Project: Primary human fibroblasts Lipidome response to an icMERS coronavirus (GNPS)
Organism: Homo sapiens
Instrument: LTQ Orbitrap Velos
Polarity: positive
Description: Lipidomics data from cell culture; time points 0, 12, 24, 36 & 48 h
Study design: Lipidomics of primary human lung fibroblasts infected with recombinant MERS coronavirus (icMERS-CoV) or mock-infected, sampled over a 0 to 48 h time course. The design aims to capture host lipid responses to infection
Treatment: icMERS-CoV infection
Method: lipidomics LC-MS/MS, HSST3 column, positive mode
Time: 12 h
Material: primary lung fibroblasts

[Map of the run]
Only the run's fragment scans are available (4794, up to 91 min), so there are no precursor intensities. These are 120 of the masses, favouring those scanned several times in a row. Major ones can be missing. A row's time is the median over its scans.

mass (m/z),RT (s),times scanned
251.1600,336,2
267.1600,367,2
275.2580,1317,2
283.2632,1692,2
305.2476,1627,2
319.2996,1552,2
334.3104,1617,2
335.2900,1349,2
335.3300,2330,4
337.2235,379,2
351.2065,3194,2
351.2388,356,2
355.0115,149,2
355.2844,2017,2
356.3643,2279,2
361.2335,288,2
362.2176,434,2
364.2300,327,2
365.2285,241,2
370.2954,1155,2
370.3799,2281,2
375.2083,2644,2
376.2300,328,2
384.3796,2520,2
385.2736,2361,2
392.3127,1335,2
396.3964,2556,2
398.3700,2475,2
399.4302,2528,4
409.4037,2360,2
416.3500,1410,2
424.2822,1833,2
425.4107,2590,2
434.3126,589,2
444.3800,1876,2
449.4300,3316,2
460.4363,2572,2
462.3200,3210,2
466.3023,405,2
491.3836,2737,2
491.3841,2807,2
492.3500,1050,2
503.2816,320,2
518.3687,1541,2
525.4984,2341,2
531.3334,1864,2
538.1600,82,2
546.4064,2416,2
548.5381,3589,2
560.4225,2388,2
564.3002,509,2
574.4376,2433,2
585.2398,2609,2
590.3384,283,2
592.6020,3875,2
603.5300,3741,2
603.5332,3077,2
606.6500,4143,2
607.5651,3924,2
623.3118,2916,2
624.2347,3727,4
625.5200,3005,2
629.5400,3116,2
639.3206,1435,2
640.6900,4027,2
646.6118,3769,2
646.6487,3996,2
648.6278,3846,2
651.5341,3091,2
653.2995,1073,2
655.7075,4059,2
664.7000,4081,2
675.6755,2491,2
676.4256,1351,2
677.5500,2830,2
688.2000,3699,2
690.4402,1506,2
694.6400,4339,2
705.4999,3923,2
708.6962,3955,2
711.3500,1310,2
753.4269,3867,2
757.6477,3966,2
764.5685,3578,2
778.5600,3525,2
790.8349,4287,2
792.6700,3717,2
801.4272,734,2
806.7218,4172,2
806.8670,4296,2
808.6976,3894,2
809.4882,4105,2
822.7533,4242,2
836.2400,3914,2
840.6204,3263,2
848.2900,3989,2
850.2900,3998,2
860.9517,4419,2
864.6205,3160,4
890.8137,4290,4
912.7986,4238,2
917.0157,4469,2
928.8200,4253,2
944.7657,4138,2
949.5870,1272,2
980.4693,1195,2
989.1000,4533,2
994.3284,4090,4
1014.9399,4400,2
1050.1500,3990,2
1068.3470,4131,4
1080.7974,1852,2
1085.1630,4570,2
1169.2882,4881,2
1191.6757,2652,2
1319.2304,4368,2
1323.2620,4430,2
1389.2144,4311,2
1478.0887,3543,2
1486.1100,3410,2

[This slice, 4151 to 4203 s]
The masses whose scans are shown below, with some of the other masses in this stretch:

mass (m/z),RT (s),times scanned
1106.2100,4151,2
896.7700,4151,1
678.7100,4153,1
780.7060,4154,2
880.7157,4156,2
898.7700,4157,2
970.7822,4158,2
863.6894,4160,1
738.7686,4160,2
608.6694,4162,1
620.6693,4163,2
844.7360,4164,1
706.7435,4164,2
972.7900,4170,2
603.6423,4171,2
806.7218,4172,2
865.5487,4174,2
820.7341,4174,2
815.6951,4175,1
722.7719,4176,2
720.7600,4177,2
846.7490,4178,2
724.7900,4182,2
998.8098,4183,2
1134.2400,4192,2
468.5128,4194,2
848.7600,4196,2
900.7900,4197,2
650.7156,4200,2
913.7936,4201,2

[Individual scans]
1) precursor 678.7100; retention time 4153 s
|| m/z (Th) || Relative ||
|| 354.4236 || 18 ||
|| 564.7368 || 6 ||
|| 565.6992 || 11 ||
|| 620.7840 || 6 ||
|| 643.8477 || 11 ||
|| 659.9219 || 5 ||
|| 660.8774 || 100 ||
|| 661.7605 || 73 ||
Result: Ion formula C45H92NO2+; adduct and structure open. This scan alone may not settle the call.

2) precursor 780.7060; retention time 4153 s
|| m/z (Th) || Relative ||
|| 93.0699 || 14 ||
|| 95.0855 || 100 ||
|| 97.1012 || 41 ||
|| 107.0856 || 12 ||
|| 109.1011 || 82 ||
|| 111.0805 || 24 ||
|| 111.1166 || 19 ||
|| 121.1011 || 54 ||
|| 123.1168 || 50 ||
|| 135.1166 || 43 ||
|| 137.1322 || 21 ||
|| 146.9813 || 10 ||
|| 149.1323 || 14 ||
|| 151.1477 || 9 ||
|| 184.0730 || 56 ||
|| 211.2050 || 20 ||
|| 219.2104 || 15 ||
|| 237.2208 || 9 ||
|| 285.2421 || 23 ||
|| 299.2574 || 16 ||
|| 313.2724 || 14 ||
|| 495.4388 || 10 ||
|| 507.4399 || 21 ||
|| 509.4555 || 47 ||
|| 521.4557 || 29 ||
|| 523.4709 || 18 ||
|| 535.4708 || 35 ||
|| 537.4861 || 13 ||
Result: Level 3: TG 45:1 | C48H90O6 | [M+NH4]+.
Peak assignments:
  93.0699 = C7H9+
  95.0855 = C7H11+
  97.1012 = C7H13+
  107.0856 = C8H11+
  109.1011 = C8H13+
  111.0805 = C7H11O+
  111.1166 = C8H15+
  121.1011 = C9H13+
  123.1168 = C9H15+
  135.1166 = C10H15+
  137.1322 = C10H17+
  149.1323 = C11H17+
  151.1477 = C11H19+
  211.2050 = C14H27O+
  219.2104 = C16H27+
  237.2208 = C16H29O+
  285.2421 = C17H33O3+
  299.2574 = C18H35O3+
  313.2724 = C19H37O3+
  495.4388 = C31H59O4+
  507.4399 = C32H59O4+
  509.4555 = C32H61O4+
  521.4557 = C33H61O4+
  523.4709 = C33H63O4+
  535.4708 = C34H63O4+
  537.4861 = C34H65O4+

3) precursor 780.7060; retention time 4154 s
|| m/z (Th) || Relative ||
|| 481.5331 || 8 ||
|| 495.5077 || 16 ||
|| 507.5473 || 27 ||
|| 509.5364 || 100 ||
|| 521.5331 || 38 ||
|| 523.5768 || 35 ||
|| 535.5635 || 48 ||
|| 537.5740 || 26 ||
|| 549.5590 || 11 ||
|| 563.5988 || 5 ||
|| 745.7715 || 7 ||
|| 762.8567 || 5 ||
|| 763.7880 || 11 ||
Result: Ion formula C48H94NO6+; adduct and structure open. This scan alone may not settle the call.

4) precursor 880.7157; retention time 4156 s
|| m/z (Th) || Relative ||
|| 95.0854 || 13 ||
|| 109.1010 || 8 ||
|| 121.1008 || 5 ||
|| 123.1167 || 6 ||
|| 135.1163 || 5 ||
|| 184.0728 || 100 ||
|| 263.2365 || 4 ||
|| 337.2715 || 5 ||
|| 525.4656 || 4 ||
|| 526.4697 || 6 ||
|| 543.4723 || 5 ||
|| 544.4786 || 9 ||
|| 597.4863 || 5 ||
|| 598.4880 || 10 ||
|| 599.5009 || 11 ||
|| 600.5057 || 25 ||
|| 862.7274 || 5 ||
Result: Level 3: PC O-44:4 | C52H98NO7P | [M+H]+.
Peak assignments:
  95.0854 = C7H11+
  109.1010 = C8H13+
  121.1008 = C9H13+
  123.1167 = C9H15+
  135.1163 = C10H15+
  184.0728 = C5H15NO4P+
  263.2365 = C18H31O+
  337.2715 = C21H37O3+
  525.4656 = C36H61O2+
  543.4723 = C36H63O3+
  597.4863 = C32H70O7P+
  599.5009 = C39H67O4+

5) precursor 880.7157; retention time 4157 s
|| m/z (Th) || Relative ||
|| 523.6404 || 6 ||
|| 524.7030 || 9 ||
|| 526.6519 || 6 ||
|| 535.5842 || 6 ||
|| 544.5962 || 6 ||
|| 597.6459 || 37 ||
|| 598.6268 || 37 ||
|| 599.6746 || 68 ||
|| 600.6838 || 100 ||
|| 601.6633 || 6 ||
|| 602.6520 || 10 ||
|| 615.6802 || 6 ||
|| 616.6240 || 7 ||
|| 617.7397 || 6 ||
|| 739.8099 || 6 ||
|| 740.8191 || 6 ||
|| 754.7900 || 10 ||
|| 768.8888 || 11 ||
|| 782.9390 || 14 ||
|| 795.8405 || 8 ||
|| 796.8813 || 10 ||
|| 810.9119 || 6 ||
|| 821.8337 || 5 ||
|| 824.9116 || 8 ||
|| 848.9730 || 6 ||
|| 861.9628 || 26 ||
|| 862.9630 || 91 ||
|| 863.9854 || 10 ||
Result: Best ion formula, uncertain: C52H99NO7P+. This scan alone may not settle the call.

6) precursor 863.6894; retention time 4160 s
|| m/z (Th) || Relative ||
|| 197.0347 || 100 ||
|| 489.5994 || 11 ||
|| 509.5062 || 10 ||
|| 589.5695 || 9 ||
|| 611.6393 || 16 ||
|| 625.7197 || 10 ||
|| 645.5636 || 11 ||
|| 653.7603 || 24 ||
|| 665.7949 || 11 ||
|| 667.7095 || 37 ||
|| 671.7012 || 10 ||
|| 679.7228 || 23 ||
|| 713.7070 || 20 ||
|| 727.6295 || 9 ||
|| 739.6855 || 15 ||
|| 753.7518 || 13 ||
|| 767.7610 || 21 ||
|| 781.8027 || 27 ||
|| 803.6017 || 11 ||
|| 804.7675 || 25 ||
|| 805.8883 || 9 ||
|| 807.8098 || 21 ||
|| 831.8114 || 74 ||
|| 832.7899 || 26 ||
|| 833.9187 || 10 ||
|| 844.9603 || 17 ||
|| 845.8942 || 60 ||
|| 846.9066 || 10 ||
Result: Best ion formula, uncertain: C52H96O7P+. This ion alone may not settle the call.

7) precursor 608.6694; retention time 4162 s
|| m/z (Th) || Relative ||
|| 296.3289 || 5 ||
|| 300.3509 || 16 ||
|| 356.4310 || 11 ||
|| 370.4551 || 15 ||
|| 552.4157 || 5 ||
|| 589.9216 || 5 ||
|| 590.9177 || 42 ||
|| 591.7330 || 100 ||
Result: Reads as inorganic or metal-containing ion. This scan alone may not settle the call.

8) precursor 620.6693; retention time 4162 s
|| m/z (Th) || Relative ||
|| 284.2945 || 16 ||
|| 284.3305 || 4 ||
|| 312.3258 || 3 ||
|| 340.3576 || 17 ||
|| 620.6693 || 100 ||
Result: Best ion formula, uncertain: C42H86NO+.
Peak assignments:
  284.2945 = C18H38NO+
  284.3305 = C19H42N+
  312.3258 = C20H42NO+
  340.3576 = C22H46NO+
  620.6693 = C42H86NO+ precursor

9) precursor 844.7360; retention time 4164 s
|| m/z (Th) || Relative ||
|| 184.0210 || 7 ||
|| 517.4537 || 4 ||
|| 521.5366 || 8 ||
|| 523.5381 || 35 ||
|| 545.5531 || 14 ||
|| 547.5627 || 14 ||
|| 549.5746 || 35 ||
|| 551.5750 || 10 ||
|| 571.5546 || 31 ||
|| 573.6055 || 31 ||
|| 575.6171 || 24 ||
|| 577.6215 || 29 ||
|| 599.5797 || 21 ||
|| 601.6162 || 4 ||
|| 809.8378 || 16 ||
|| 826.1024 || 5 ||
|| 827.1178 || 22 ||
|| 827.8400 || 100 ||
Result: Best ion formula, uncertain: C53H98NO6+. Much of the strong signal is not assigned to this ion.

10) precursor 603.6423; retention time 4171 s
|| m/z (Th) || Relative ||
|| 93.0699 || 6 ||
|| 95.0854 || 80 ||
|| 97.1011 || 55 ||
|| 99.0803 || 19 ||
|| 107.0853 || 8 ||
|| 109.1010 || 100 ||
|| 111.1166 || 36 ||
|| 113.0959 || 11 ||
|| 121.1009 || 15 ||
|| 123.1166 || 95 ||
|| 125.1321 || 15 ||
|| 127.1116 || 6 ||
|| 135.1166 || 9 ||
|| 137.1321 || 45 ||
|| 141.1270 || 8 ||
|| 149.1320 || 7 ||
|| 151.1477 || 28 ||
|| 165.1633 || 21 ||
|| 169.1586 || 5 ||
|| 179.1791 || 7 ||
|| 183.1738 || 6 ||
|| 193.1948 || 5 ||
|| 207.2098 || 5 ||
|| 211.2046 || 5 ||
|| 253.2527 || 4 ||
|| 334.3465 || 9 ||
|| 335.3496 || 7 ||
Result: Best ion formula, uncertain: C42H83O+.
Peak assignments:
  93.0699 = C7H9+
  95.0854 = C7H11+
  97.1011 = C7H13+
  99.0803 = C6H11O+
  107.0853 = C8H11+
  109.1010 = C8H13+
  111.1166 = C8H15+
  113.0959 = C7H13O+
  121.1009 = C9H13+
  123.1166 = C9H15+
  125.1321 = C9H17+
  127.1116 = C8H15O+
  135.1166 = C10H15+
  137.1321 = C10H17+
  141.1270 = C9H17O+
  149.1320 = C11H17+
  151.1477 = C11H19+
  165.1633 = C12H21+
  169.1586 = C11H21O+
  179.1791 = C13H23+
  183.1738 = C12H23O+
  193.1948 = C14H25+
  207.2098 = C15H27+
  211.2046 = C14H27O+
  253.2527 = C17H33O+

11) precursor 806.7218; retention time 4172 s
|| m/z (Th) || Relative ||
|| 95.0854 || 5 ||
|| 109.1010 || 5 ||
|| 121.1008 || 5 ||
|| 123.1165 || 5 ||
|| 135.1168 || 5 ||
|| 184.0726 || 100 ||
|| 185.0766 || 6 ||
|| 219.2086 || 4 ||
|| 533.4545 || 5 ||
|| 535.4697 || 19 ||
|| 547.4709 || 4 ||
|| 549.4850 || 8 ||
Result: Fragments with one fitting formula: 123.1165 C9H15+, 109.1010 C8H13+, 95.0854 C7H11+. Formula: undetermined. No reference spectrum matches.

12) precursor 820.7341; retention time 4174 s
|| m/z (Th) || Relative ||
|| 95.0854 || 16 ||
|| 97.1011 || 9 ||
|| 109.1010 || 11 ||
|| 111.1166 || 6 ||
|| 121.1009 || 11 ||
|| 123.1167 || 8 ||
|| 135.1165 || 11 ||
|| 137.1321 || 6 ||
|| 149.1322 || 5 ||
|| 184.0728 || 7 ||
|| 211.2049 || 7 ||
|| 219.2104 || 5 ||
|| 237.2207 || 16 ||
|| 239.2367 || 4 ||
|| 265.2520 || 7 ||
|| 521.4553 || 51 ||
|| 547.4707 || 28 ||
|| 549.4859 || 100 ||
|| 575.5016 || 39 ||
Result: [M+NH4]+ of TG 48:2, C51H94O6 (rule-based lipid annotation).
Peak assignments:
  95.0854 = C7H11+
  97.1011 = C7H13+
  109.1010 = C8H13+
  111.1166 = C8H15+
  121.1009 = C9H13+
  123.1167 = C9H15+
  135.1165 = C10H15+
  137.1321 = C10H17+
  149.1322 = C11H17+
  211.2049 = C14H27O+
  219.2104 = C16H27+
  237.2207 = C16H29O+
  239.2367 = C16H31O+
  265.2520 = C18H33O+
  521.4553 = C33H61O4+
  547.4707 = C35H63O4+
  549.4859 = C35H65O4+
  575.5016 = C37H67O4+

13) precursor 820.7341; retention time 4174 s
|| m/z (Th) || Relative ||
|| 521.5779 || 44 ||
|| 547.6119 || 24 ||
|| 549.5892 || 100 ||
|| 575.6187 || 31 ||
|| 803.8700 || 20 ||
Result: Best ion formula, uncertain: C51H98NO6+. This scan alone may not settle the call.

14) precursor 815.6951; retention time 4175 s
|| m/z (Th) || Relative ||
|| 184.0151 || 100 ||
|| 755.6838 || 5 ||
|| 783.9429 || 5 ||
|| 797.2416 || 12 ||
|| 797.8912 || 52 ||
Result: Best ion formula, uncertain: C47H96N2O6P+. This scan alone may not settle the call.
Peak assignments:
  184.0151 = C7H7NO3P+

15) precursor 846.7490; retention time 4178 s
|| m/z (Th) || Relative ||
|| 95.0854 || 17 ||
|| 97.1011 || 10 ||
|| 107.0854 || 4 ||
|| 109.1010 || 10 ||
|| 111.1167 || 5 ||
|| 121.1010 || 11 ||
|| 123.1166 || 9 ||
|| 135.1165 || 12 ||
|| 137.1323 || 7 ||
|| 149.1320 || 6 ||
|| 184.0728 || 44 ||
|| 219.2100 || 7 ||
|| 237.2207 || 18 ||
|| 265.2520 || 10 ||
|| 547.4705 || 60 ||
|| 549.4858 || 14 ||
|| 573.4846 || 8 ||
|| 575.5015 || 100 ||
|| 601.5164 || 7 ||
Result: Lipid: TG 50:3 (C53H96O6, [M+NH4]+).
Peak assignments:
  95.0854 = C7H11+
  97.1011 = C7H13+
  107.0854 = C8H11+
  109.1010 = C8H13+
  111.1167 = C8H15+
  121.1010 = C9H13+
  123.1166 = C9H15+
  135.1165 = C10H15+
  137.1323 = C10H17+
  149.1320 = C11H17+
  219.2100 = C16H27+
  237.2207 = C16H29O+
  265.2520 = C18H33O+
  547.4705 = C35H63O4+
  549.4858 = C35H65O4+
  573.4846 = C37H65O4+
  575.5015 = C37H67O4+
  601.5164 = C39H69O4+

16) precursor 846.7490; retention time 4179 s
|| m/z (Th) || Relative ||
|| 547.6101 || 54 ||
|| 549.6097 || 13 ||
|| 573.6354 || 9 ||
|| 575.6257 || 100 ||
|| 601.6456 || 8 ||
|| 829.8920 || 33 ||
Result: Best ion formula, uncertain: C53H100NO6+. This scan alone may not settle the call.

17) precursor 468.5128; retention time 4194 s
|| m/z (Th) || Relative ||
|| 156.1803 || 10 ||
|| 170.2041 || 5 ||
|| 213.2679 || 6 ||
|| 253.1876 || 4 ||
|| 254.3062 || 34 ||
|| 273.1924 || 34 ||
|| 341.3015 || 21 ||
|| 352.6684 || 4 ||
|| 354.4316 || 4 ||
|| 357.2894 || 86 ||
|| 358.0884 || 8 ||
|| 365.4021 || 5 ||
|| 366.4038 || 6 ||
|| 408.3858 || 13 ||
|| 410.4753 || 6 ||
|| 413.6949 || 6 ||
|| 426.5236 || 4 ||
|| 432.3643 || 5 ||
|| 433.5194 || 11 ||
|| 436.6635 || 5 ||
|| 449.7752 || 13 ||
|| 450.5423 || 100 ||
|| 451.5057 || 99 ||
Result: Ion formula C31H66NO+; adduct and structure open. This scan alone may not settle the call. Much of the strong signal is not assigned to this ion.

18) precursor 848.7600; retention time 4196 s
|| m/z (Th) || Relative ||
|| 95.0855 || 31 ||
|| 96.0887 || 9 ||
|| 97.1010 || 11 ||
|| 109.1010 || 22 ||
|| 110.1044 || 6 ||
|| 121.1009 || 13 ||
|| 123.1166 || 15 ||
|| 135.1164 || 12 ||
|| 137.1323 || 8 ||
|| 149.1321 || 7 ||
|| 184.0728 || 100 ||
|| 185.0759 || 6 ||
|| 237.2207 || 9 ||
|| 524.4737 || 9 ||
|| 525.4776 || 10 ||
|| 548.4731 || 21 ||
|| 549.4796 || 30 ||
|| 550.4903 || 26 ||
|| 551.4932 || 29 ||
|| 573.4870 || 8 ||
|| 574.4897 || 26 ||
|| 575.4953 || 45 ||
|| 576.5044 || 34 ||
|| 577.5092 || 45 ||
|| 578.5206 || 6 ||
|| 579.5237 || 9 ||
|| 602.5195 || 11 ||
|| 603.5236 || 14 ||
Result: Fragments with one fitting formula: 149.1321 C11H17+, 137.1323 C10H17+, 135.1164 C10H15+, 123.1166 C9H15+, 121.1009 C9H13+, 109.1010 C8H13+, 97.1010 C7H13+, 95.0855 C7H11+. Formula: undetermined. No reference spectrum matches.

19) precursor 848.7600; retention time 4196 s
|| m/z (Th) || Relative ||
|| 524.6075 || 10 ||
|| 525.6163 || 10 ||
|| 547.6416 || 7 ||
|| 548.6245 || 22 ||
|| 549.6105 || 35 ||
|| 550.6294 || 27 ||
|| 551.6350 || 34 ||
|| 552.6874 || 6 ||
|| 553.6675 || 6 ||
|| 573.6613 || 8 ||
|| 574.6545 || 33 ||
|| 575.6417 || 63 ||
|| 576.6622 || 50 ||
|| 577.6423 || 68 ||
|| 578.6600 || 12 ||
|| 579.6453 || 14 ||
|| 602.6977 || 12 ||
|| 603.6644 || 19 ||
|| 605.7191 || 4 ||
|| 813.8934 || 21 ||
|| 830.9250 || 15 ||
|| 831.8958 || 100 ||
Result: Best ion formula, uncertain: C53H100NO6+. The selected precursor is its M+2 isotope peak.

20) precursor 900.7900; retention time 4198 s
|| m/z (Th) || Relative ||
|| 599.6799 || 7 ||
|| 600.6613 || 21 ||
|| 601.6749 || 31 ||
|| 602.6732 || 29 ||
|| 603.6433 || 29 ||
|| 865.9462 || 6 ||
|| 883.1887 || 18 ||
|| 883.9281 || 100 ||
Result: Best ion formula, uncertain: C57H104NO6+. The selected precursor is its M+2 isotope peak.

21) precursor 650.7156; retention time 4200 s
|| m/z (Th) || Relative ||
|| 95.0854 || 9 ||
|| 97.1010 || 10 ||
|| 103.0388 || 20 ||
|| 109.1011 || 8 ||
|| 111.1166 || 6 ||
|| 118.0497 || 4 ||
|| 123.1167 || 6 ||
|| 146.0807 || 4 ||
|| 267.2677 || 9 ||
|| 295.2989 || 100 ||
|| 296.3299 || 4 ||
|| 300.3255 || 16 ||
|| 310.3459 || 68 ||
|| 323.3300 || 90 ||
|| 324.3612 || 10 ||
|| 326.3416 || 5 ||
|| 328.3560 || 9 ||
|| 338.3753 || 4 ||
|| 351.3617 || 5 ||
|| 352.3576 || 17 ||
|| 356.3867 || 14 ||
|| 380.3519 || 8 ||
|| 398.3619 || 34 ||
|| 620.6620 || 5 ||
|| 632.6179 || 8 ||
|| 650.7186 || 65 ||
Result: Fragments with one fitting formula: 123.1167 C9H15+, 111.1166 C8H15+, 109.1011 C8H13+, 103.0388 C4H7O3+, 97.1010 C7H13+, 95.0854 C7H11+. Formula candidates: C44H92NO+ 0.25. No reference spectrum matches.

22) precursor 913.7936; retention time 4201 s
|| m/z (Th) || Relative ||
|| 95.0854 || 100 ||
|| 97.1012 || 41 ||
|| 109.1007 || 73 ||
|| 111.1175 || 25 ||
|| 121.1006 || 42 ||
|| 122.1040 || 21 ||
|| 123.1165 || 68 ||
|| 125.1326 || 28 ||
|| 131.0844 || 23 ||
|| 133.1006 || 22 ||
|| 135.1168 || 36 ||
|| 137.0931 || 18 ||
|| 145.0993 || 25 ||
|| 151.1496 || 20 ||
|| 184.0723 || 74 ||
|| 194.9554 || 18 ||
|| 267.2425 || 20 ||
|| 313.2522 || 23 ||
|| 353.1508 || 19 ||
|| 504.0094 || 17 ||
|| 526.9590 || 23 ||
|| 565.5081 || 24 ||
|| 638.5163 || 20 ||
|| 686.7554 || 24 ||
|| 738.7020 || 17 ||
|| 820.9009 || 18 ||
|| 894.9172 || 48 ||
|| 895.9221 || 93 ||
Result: Fragments with one fitting formula: 135.1168 C10H15+, 133.1006 C10H13+, 125.1326 C9H17+, 123.1165 C9H15+, 121.1006 C9H13+, 111.1175 C8H15+, 109.1007 C8H13+, 97.1012 C7H13+, 95.0854 C7H11+. Formula: undetermined. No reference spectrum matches.

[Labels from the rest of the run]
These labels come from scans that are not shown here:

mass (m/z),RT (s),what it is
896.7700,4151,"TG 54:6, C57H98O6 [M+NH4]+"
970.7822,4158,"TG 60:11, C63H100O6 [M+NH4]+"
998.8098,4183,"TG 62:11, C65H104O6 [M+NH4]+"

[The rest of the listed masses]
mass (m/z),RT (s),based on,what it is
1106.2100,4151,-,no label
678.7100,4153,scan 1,probably C45H92NO2+
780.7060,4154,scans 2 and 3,"TG 45:1, C48H90O6 [M+NH4]+"
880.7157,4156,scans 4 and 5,"PC O-44:4, C52H98NO7P [M+H]+"
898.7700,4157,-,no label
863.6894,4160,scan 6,tentatively C52H96O7P+
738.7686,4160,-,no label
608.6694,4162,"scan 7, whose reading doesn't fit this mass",no label
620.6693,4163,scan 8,tentatively C42H86NO+
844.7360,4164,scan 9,tentatively C53H98NO6+ (the spectrum may be mixed)
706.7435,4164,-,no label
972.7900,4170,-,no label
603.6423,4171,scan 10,tentatively C42H83O+
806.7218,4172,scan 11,no label
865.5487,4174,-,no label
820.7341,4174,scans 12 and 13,"TG 48:2, C51H94O6 [M+NH4]+"
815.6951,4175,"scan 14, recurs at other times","tentatively C47H96N2O6P+ (perhaps background, or a peak's tail)"
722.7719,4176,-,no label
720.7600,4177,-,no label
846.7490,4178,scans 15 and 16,"TG 50:3, C53H96O6 [M+NH4]+"
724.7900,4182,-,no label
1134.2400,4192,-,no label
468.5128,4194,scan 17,probably C31H66NO+ (the spectrum may be mixed)
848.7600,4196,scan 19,perhaps an isotope peak of C53H100NO6+
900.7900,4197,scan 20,perhaps an isotope peak of C57H104NO6+
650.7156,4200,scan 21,no label
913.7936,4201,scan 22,no label